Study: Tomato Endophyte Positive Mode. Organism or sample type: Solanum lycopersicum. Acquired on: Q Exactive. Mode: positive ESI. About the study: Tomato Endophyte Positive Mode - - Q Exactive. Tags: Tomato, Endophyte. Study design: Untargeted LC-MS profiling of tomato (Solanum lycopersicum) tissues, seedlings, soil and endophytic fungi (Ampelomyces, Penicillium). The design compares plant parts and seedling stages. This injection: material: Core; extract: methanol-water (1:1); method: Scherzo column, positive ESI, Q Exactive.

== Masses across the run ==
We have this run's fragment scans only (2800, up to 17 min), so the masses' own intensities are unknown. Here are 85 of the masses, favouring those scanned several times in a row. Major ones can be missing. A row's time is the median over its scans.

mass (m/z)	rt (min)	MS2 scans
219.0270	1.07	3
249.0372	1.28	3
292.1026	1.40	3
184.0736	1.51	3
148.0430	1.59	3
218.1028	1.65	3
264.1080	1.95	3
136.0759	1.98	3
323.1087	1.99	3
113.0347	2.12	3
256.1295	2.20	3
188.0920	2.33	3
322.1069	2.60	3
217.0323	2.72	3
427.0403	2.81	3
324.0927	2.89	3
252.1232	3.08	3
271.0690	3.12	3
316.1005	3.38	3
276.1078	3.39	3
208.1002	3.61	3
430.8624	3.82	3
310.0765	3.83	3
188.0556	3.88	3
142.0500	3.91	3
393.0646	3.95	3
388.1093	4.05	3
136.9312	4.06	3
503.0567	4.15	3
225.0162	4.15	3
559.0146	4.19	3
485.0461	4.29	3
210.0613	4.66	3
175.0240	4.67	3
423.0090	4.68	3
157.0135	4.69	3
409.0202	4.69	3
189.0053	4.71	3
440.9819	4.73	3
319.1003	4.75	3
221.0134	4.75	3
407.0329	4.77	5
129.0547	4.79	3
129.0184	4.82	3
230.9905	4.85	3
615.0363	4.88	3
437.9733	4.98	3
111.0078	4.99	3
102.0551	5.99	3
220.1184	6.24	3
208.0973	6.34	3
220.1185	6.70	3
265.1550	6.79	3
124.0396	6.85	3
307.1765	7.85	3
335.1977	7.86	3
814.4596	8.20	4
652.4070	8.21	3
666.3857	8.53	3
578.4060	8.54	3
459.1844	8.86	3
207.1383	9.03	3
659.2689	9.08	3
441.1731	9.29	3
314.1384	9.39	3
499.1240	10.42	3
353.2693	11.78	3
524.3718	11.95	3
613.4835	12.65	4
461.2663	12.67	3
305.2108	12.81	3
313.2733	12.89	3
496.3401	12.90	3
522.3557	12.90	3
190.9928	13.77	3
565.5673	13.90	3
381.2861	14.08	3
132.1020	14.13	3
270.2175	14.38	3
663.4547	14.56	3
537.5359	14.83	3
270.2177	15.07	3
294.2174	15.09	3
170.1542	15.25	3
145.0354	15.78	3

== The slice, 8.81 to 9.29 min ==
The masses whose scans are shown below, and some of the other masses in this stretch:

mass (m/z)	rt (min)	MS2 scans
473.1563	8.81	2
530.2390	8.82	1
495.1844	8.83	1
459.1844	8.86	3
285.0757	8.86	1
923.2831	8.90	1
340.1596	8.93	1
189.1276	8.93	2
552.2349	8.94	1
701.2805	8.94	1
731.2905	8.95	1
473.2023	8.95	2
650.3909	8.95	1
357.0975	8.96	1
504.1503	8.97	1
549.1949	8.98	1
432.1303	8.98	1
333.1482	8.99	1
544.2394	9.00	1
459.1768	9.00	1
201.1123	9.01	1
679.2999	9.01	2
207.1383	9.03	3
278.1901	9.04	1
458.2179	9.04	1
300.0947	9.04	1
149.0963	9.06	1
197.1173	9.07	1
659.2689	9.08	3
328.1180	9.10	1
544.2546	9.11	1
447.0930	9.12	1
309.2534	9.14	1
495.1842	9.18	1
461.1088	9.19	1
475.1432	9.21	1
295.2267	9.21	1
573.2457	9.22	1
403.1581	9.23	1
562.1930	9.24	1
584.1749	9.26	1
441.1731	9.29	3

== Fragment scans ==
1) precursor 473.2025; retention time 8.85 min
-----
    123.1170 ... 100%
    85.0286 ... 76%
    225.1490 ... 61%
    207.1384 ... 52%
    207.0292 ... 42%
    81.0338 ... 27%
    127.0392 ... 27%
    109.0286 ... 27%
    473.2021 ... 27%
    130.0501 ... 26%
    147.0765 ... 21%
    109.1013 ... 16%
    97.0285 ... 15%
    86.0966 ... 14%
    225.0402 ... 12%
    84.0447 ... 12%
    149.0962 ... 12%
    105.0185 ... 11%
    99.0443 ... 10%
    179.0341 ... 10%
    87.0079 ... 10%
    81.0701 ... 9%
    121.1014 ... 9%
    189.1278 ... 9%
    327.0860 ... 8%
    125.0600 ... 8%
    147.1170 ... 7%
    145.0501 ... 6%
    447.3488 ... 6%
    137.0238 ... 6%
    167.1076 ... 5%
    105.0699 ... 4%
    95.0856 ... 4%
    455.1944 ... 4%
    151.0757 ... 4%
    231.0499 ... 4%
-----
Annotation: Precursor loses C12H20O10 to 149.0962. Low-mass fragments fit 167.1076 C10H15O2+, 149.0962 C10H13O+, 147.1170 C11H15+, 147.0765 C5H11N2O3+, 130.0501 C5H8NO3+, 127.0392 C6H7O3+, 125.0600 C7H9O2+, 123.1170 C9H15+, 121.1014 C9H13+, 109.1013 C8H13+, 109.0286 C6H5O2+, 105.0185 C3H5O4+, 99.0443 C5H7O2+, 97.0285 C5H5O2+, 87.0079 C3H3O3+, 86.0966 C5H12N+, 85.0286 C4H5O2+, 84.0447 C4H6NO+, 81.0701 C6H9+, 81.0338 C5H5O+. Ranked ion formulas (unconfirmed): C23H29N4O7+ 0.10. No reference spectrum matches.

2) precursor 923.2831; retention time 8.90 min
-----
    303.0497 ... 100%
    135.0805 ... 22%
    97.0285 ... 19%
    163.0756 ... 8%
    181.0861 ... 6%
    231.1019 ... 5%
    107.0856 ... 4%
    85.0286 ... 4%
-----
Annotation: Tentative composition C42H51O23+. Confidence 0.66.
Annotated peaks: 97.0285 C5H5O2+ | 135.0805 C9H11O+ | 163.0756 C10H11O2+ | 181.0861 C10H13O3+ | 231.1019 C14H15O3+ | 303.0497 C15H11O7+

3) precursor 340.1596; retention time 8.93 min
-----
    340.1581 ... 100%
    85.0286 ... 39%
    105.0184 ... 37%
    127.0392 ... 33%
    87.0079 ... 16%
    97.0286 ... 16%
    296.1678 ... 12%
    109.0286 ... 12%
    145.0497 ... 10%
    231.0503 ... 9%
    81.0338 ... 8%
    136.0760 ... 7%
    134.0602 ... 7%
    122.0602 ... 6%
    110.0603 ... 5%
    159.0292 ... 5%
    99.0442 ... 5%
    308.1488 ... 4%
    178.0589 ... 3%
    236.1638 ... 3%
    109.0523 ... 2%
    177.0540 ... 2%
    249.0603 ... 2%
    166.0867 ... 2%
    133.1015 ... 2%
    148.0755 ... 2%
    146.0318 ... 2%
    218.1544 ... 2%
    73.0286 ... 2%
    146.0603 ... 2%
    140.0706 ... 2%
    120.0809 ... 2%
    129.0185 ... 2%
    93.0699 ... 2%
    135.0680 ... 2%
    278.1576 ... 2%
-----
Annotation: Low-mass fragments fit 136.0760 C8H10NO+, 133.1015 C10H13+, 127.0392 C6H7O3+, 122.0602 C7H8NO+, 110.0603 C6H8NO+, 109.0286 C6H5O2+, 105.0184 C3H5O4+, 99.0442 C5H7O2+, 97.0286 C5H5O2+, 87.0079 C3H3O3+, 85.0286 C4H5O2+, 81.0338 C5H5O+. Often a marker: 136.0760 (tyrosine immonium); isomers are possible. No confident formula. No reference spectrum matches.

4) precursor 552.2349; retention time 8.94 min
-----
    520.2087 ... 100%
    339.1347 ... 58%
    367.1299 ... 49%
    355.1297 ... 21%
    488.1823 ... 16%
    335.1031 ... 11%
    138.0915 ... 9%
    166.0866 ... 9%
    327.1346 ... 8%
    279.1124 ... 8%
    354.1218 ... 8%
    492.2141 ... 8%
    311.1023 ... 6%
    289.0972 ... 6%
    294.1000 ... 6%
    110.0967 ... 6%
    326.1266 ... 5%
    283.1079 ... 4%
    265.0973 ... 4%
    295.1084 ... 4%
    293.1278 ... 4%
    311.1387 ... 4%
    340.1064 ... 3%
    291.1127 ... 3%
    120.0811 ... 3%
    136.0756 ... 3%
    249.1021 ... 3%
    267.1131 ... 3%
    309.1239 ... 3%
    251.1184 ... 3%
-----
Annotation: C29H34N3O8+; most likely C29H33N3O8 as [M+H]+. No structure assigned. Confidence 0.76. Class: Tetrapyrroles and derivatives.
Annotated peaks: 110.0967 C7H12N+ | 138.0915 C8H12NO+ | 166.0866 C9H12NO2+ | 265.0973 C16H13N2O2+ | 279.1124 C17H15N2O2+ | 283.1079 C16H15N2O3+ | 289.0972 C18H13N2O2+ | 311.1023 C17H15N2O4+ | 327.1346 C18H19N2O4+ | 335.1031 C19H15N2O4+ | 339.1347 C19H19N2O4+ | 355.1297 C19H19N2O5+ (C10H15NO3 lost) | 367.1299 C20H19N2O5+ (C9H15NO3 lost) | 488.1823 C27H26N3O6+ | 492.2141 C27H30N3O6+ (C2H4O2 lost) | 520.2087 C28H30N3O7+ (CH4O lost)

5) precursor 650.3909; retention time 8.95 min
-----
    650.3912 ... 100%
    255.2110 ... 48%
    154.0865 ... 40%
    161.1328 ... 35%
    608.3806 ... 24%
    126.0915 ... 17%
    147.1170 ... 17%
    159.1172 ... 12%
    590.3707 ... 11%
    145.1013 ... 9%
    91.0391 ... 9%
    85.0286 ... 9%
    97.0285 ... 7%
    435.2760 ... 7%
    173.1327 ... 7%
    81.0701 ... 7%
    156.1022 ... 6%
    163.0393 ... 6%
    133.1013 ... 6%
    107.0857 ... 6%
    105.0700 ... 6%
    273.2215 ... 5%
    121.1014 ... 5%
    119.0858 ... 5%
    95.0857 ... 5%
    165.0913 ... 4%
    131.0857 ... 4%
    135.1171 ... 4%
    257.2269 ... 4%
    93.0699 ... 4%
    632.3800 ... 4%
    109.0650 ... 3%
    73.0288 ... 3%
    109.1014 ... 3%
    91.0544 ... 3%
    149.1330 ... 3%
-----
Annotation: C35H56NO10+; most likely C35H55NO10 as [M+H]+. No structure assigned. Confidence 0.83.
Annotated peaks: 73.0288 C3H5O2+ | 81.0701 C6H9+ | 85.0286 C4H5O2+ | 91.0391 C3H7O3+ | 91.0544 C7H7+ | 93.0699 C7H9+ | 95.0857 C7H11+ | 97.0285 C5H5O2+ | 105.0700 C8H9+ | 107.0857 C8H11+ | 109.0650 C7H9O+ | 109.1014 C8H13+ | 119.0858 C9H11+ | 121.1014 C9H13+ | 126.0915 C7H12NO+ | 131.0857 C10H11+ | 133.1013 C10H13+ | 135.1171 C10H15+ | 145.1013 C11H13+ | 147.1170 C11H15+ | 149.1330 C11H17+ | 154.0865 C8H12NO2+ | 156.1022 C8H14NO2+ | 159.1172 C12H15+ | 161.1328 C12H17+ | 163.0393 C9H7O3+ | 165.0913 C10H13O2+ | 173.1327 C13H17+ | 255.2110 C19H27+ | 257.2269 C19H29+ | 273.2215 C19H29O+ | 435.2760 C25H39O6+ | 590.3707 C33H52NO8+ (C2H4O2 lost) | 608.3806 C33H54NO9+ (C2H2O lost) | 632.3800 C35H54NO9+ (H2O lost) | 650.3912 C35H56NO10+ precursor

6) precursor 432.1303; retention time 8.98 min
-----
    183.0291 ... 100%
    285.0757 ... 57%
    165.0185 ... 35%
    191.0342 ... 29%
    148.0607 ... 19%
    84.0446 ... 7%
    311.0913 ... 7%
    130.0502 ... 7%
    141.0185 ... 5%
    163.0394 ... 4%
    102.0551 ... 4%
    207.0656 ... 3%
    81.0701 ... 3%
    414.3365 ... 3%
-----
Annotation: Ranked ion formulas (unconfirmed): C21H22NO9+ 0.58. Under C21H22NO9+: peaks explained: 311.0913 C18H15O5+, 285.0757 C16H13O5+, 191.0342 C10H7O4+, 183.0291 C8H7O5+, 165.0185 C8H5O4+, 141.0185 C6H5O4+. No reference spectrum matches.

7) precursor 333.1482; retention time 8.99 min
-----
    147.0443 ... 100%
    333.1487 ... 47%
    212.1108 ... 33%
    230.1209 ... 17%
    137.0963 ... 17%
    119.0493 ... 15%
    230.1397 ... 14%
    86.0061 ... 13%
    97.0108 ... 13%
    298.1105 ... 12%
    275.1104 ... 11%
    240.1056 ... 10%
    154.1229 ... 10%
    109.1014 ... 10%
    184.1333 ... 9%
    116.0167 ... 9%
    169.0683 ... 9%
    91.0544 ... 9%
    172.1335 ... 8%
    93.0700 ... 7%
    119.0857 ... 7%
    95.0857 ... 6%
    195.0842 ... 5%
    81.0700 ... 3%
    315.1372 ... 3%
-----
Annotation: C14H25N2O5S+; most likely C14H24N2O5S as [M+H]+. No structure assigned. Confidence 0.85.
Possible structures for C14H24N2O5S [M+H]+ (probability): O=C(O)CCCCCCCC1NC(C(=O)NCC(=O)O)CS1 (in silico): 20% | none of these: 80%
Annotated peaks: 86.0061 C3H4NS+ | 91.0544 C7H7+ | 93.0700 C7H9+ | 95.0857 C7H11+ | 97.0108 C5H5S+ | 109.1014 C8H13+ | 116.0167 C4H6NOS+ | 119.0493 C8H7O+ | 119.0857 C9H11+ | 137.0963 C9H13O+ (C5H12N2O4S lost) | 147.0443 C9H7O2+ | 154.1229 C9H16NO+ (C5H9NO4S lost) | 169.0683 C9H13OS+ (C5H12N2O4 lost) | 172.1335 C9H18NO2+ (C5H7NO3S lost) | 184.1333 C10H18NO2+ (C4H7NO3S lost) | 195.0842 C11H15OS+ (C3H10N2O4 lost) | 212.1108 C11H18NOS+ (C3H7NO4 lost) | 230.1209 C11H20NO2S+ (C3H5NO3 lost) | 230.1397 C11H20NO4+ (C3H5NOS lost) | 240.1056 C12H18NO2S+ (C2H7NO3 lost) | 298.1105 C14H20NO4S+ (H2O + NH3 lost) | 333.1487 C14H25N2O5S+ precursor

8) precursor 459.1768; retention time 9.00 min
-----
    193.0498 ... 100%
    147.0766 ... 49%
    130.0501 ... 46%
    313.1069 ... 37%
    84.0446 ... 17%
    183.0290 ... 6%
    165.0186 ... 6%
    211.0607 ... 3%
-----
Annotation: C23H27N2O8+; most likely C23H26N2O8 as [M+H]+. No structure assigned. Confidence 0.84.
Annotated peaks: 84.0446 C4H6NO+ | 130.0501 C5H8NO3+ | 147.0766 C5H11N2O3+ | 165.0186 C8H5O4+ | 183.0290 C8H7O5+ | 193.0498 C10H9O4+ | 313.1069 C18H17O5+ (C5H10N2O3 lost)

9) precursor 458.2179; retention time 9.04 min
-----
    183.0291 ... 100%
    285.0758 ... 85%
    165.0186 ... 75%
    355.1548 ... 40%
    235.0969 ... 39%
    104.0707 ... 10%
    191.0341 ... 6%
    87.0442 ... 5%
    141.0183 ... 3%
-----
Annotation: Tentative composition C25H32NO7+. Confidence 0.60.
Annotated peaks: 87.0442 C4H7O2+ | 104.0707 C4H10NO2+ | 165.0186 C8H5O4+ | 183.0291 C8H7O5+ | 191.0341 C10H7O4+ | 235.0969 C13H15O4+ | 285.0758 C16H13O5+ (C9H19NO2 lost) | 355.1548 C21H23O5+ (C4H9NO2 lost)

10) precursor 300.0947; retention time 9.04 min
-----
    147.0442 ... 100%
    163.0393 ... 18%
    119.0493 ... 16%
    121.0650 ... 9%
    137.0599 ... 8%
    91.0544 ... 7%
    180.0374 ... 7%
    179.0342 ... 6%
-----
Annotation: Low-mass fragments fit 121.0650 C8H9O+, 91.0544 C7H7+. No confident formula. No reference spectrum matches.

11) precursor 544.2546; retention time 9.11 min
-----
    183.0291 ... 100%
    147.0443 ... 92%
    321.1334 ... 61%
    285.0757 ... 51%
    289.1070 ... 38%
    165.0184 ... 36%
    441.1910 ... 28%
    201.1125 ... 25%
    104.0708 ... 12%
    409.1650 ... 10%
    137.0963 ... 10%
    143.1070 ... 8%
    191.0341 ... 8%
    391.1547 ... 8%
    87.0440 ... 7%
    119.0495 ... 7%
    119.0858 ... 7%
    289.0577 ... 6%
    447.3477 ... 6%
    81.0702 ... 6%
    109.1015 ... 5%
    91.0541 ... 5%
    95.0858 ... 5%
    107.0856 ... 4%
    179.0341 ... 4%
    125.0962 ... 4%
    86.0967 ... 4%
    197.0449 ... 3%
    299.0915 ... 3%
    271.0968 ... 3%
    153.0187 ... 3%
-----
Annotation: Tentative composition C29H38NO9+. Confidence 0.70.
Annotated peaks: 81.0702 C6H9+ | 87.0440 C4H7O2+ | 91.0541 C7H7+ | 95.0858 C7H11+ | 104.0708 C4H10NO2+ | 107.0856 C8H11+ | 109.1015 C8H13+ | 119.0495 C8H7O+ | 119.0858 C9H11+ | 125.0962 C8H13O+ | 137.0963 C9H13O+ | 143.1070 C8H15O2+ | 147.0443 C9H7O2+ | 165.0184 C8H5O4+ | 179.0341 C9H7O4+ | 183.0291 C8H7O5+ | 191.0341 C10H7O4+ | 201.1125 C10H17O4+ | 285.0757 C16H13O5+ | 289.1070 C16H17O5+ | 321.1334 C17H21O6+ | 409.1650 C24H25O6+ (C5H13NO3 lost) | 441.1910 C25H29O7+ (C4H9NO2 lost)

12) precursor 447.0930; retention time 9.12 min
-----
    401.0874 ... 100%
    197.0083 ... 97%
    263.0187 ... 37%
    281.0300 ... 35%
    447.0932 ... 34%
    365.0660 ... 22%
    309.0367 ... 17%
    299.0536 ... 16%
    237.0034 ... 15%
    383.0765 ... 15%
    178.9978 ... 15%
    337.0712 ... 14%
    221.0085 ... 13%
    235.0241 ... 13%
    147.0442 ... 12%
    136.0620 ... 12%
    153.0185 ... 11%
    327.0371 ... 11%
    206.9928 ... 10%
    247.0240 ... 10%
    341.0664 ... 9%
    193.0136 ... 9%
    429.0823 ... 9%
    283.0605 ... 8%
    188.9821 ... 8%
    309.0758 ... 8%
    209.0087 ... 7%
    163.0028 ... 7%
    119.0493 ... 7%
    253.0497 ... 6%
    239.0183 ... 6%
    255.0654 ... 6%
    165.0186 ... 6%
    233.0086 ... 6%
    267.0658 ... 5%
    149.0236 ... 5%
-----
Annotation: C21H19O11+; most likely C21H18O11 as [M+H]+. No structure assigned. Confidence 0.83.
Annotated peaks: 119.0493 C8H7O+ | 147.0442 C9H7O2+ | 149.0236 C8H5O3+ | 153.0185 C7H5O4+ | 165.0186 C8H5O4+ | 193.0136 C9H5O5+ | 197.0083 C8H5O6+ | 209.0087 C9H5O6+ | 235.0241 C11H7O6+ | 239.0183 C10H7O7+ | 247.0240 C12H7O6+ | 253.0497 C15H9O4+ (C6H10O7 lost) | 255.0654 C15H11O4+ (C6H8O7 lost) | 263.0187 C12H7O7+ (C9H12O4 lost) | 267.0658 C16H11O4+ (C5H8O7 lost) | 281.0300 C12H9O8+ (C9H10O3 lost) | 283.0605 C16H11O5+ (C5H8O6 lost) | 309.0758 C18H13O5+ (C3H6O6 lost) | 337.0712 C19H13O6+ (C2H6O5 lost) | 341.0664 C18H13O7+ (C3H6O4 lost) | 365.0660 C20H13O7+ | 383.0765 C20H15O8+ (CH2O2 + H2O lost) | 401.0874 C20H17O9+ (CH2O2 lost) | 429.0823 C21H17O10+ (H2O lost) | 447.0932 C21H19O11+ precursor

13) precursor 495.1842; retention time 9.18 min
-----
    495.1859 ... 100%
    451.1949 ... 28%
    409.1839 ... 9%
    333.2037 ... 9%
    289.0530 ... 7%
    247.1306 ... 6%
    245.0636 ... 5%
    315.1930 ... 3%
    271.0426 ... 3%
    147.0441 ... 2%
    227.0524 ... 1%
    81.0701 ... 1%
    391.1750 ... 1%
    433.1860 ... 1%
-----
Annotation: C22H32NaO11+; most likely C22H32O11 as [M+Na]+. No structure assigned. Confidence 0.88.
Annotated peaks: 147.0441 C9H7O2+ | 227.0524 C8H12NaO6+ | 245.0636 C8H14NaO7+ | 247.1306 C13H20NaO3+ | 271.0426 C9H12NaO8+ | 289.0530 C9H14NaO9+ | 315.1930 C18H28NaO3+ (C4H4O8 lost) | 333.2037 C18H30NaO4+ (C4H2O7 lost) | 409.1839 C19H30NaO8+ (C3H2O3 lost) | 451.1949 C21H32NaO9+ (CO2 lost) | 495.1859 C22H32NaO11+ precursor

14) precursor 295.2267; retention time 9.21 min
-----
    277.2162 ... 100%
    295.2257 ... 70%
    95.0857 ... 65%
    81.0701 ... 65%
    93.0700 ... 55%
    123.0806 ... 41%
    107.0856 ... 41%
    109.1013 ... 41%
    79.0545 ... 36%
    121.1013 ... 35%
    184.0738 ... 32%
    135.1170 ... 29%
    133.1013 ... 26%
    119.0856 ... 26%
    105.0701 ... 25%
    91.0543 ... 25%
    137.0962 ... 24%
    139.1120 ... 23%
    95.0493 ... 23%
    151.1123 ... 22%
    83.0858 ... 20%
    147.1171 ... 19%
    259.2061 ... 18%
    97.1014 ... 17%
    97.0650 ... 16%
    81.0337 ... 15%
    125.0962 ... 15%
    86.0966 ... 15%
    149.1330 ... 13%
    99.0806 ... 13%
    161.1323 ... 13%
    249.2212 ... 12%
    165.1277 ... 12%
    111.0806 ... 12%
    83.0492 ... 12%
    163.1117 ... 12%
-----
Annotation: Precursor loses H2O to 277.2162, 2 H2O to 259.2061, CH2O2 to 249.2212. Low-mass fragments fit 165.1277 C11H17O+, 161.1323 C12H17+, 151.1123 C10H15O+, 149.1330 C11H17+, 147.1171 C11H15+, 139.1120 C9H15O+, 137.0962 C9H13O+, 135.1170 C10H15+, 133.1013 C10H13+, 125.0962 C8H13O+, 123.0806 C8H11O+, 121.1013 C9H13+, 119.0856 C9H11+, 111.0806 C7H11O+, 109.1013 C8H13+, 107.0856 C8H11+, 105.0701 C8H9+, 99.0806 C6H11O+, 97.1014 C7H13+, 97.0650 C6H9O+, 95.0857 C7H11+, 95.0493 C6H7O+, 93.0700 C7H9+, 91.0543 C7H7+, 86.0966 C5H12N+, 83.0858 C6H11+, 83.0492 C5H7O+, 81.0701 C6H9+, 81.0337 C5H5O+, 79.0545 C6H7+. Often a marker: 91.0543 (benzyl or tropylium); isomers are possible. No confident formula. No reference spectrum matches.

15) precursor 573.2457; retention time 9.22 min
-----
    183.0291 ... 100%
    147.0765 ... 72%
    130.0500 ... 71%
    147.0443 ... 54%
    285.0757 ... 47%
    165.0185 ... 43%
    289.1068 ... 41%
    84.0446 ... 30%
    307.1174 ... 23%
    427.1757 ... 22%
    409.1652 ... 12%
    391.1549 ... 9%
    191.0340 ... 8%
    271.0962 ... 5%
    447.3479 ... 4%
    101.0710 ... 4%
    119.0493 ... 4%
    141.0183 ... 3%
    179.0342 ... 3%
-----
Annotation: Low-mass fragments fit 147.0765 C5H11N2O3+, 130.0500 C5H8NO3+, 84.0446 C4H6NO+. Often a marker: 84.0446 (glutamate or glutamine fragment); isomers are possible. Ranked ion formulas (unconfirmed): C29H37N2O10+ 0.10. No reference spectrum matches.

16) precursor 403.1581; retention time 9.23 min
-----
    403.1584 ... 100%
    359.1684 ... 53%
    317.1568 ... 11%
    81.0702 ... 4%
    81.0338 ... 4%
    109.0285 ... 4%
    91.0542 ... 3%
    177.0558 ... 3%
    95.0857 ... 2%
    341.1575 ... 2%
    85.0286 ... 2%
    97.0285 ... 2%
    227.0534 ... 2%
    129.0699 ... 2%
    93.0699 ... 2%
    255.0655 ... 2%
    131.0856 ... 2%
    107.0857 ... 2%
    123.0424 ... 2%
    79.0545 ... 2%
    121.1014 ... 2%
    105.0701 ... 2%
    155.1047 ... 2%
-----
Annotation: C16H28NaO10+; most likely C16H28O10 as [M+Na]+. No structure assigned. Confidence 0.90.
Annotated peaks: 81.0338 C5H5O+ | 81.0702 C6H9+ | 85.0286 C4H5O2+ | 91.0542 C7H7+ | 95.0857 C7H11+ | 97.0285 C5H5O2+ | 109.0285 C6H5O2+ | 177.0558 C10H9O3+ | 317.1568 C13H26NaO7+ (C3H2O3 lost) | 341.1575 C15H26NaO7+ (CH2O3 lost) | 359.1684 C15H28NaO8+ (CO2 lost) | 403.1584 C16H28NaO10+ precursor

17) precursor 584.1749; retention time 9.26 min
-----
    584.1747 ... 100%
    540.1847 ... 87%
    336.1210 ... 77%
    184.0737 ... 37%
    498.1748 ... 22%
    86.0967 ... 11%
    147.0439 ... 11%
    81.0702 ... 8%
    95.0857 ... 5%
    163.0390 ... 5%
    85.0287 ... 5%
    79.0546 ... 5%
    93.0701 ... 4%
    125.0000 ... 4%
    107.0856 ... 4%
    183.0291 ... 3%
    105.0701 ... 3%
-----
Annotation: Precursor loses CO2 to 540.1847, C3H2O3 to 498.1748. Low-mass fragments fit 95.0857 C7H11+, 93.0701 C7H9+, 86.0967 C5H12N+, 85.0287 C4H5O2+, 81.0702 C6H9+, 79.0546 C6H7+. Ranked ion formulas (unconfirmed): C22H35NO15P+ 0.43; C27H31NNaO12+ 0.11. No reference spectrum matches.

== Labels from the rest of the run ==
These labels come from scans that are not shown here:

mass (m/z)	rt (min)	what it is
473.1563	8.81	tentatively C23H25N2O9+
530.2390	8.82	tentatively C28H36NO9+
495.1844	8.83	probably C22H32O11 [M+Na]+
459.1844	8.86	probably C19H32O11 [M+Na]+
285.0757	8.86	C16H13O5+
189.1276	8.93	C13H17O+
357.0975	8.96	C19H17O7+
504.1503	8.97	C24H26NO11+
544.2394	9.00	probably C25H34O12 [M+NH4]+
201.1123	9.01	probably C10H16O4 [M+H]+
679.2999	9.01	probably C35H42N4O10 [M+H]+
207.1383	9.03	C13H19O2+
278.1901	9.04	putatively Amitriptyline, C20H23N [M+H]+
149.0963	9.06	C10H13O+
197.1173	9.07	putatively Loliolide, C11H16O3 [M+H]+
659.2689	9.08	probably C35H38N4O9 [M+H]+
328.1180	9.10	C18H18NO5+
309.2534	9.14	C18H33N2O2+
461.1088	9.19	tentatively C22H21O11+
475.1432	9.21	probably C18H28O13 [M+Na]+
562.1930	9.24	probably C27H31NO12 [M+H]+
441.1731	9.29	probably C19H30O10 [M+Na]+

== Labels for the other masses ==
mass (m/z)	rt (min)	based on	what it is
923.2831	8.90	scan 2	tentatively C42H51O23+
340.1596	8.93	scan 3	no label
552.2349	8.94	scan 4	probably C29H33N3O8 [M+H]+
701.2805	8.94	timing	probably [M+Na]+ of the molecule that gives 679.2999 (C35H42N4O10)
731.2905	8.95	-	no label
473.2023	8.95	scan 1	no label
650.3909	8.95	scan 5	probably C35H55NO10 [M+H]+
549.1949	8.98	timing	probably [M+Na]+ of the molecule that gives 544.2394 (C25H34O12)
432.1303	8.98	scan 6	no label
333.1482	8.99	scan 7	probably C14H24N2O5S [M+H]+
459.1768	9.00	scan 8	probably C23H26N2O8 [M+H]+
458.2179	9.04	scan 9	tentatively C25H32NO7+
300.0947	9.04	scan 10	no label
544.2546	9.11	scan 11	tentatively C29H38NO9+
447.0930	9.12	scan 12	probably C21H18O11 [M+H]+
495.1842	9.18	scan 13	probably C22H32O11 [M+Na]+
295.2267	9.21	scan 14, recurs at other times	no label (perhaps background, or a peak's tail)
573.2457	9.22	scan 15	no label
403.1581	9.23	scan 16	probably C16H28O10 [M+Na]+
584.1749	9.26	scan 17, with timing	probably [M+Na]+ of the molecule that gives 562.1930 (C27H31NO12)

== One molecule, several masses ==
- At 9.00 min, 2 masses probably come from one molecule, C25H34O12: 544.2394 [M+NH4]+ and 549.1949 [M+Na]+.
- At 9.01 min, 2 masses probably come from one molecule, C35H42N4O10: 679.2999 [M+H]+ and 701.2805 [M+Na]+.
- At 9.24 min, 2 masses probably come from one molecule, C27H31NO12: 562.1930 [M+H]+ and 584.1749 [M+Na]+.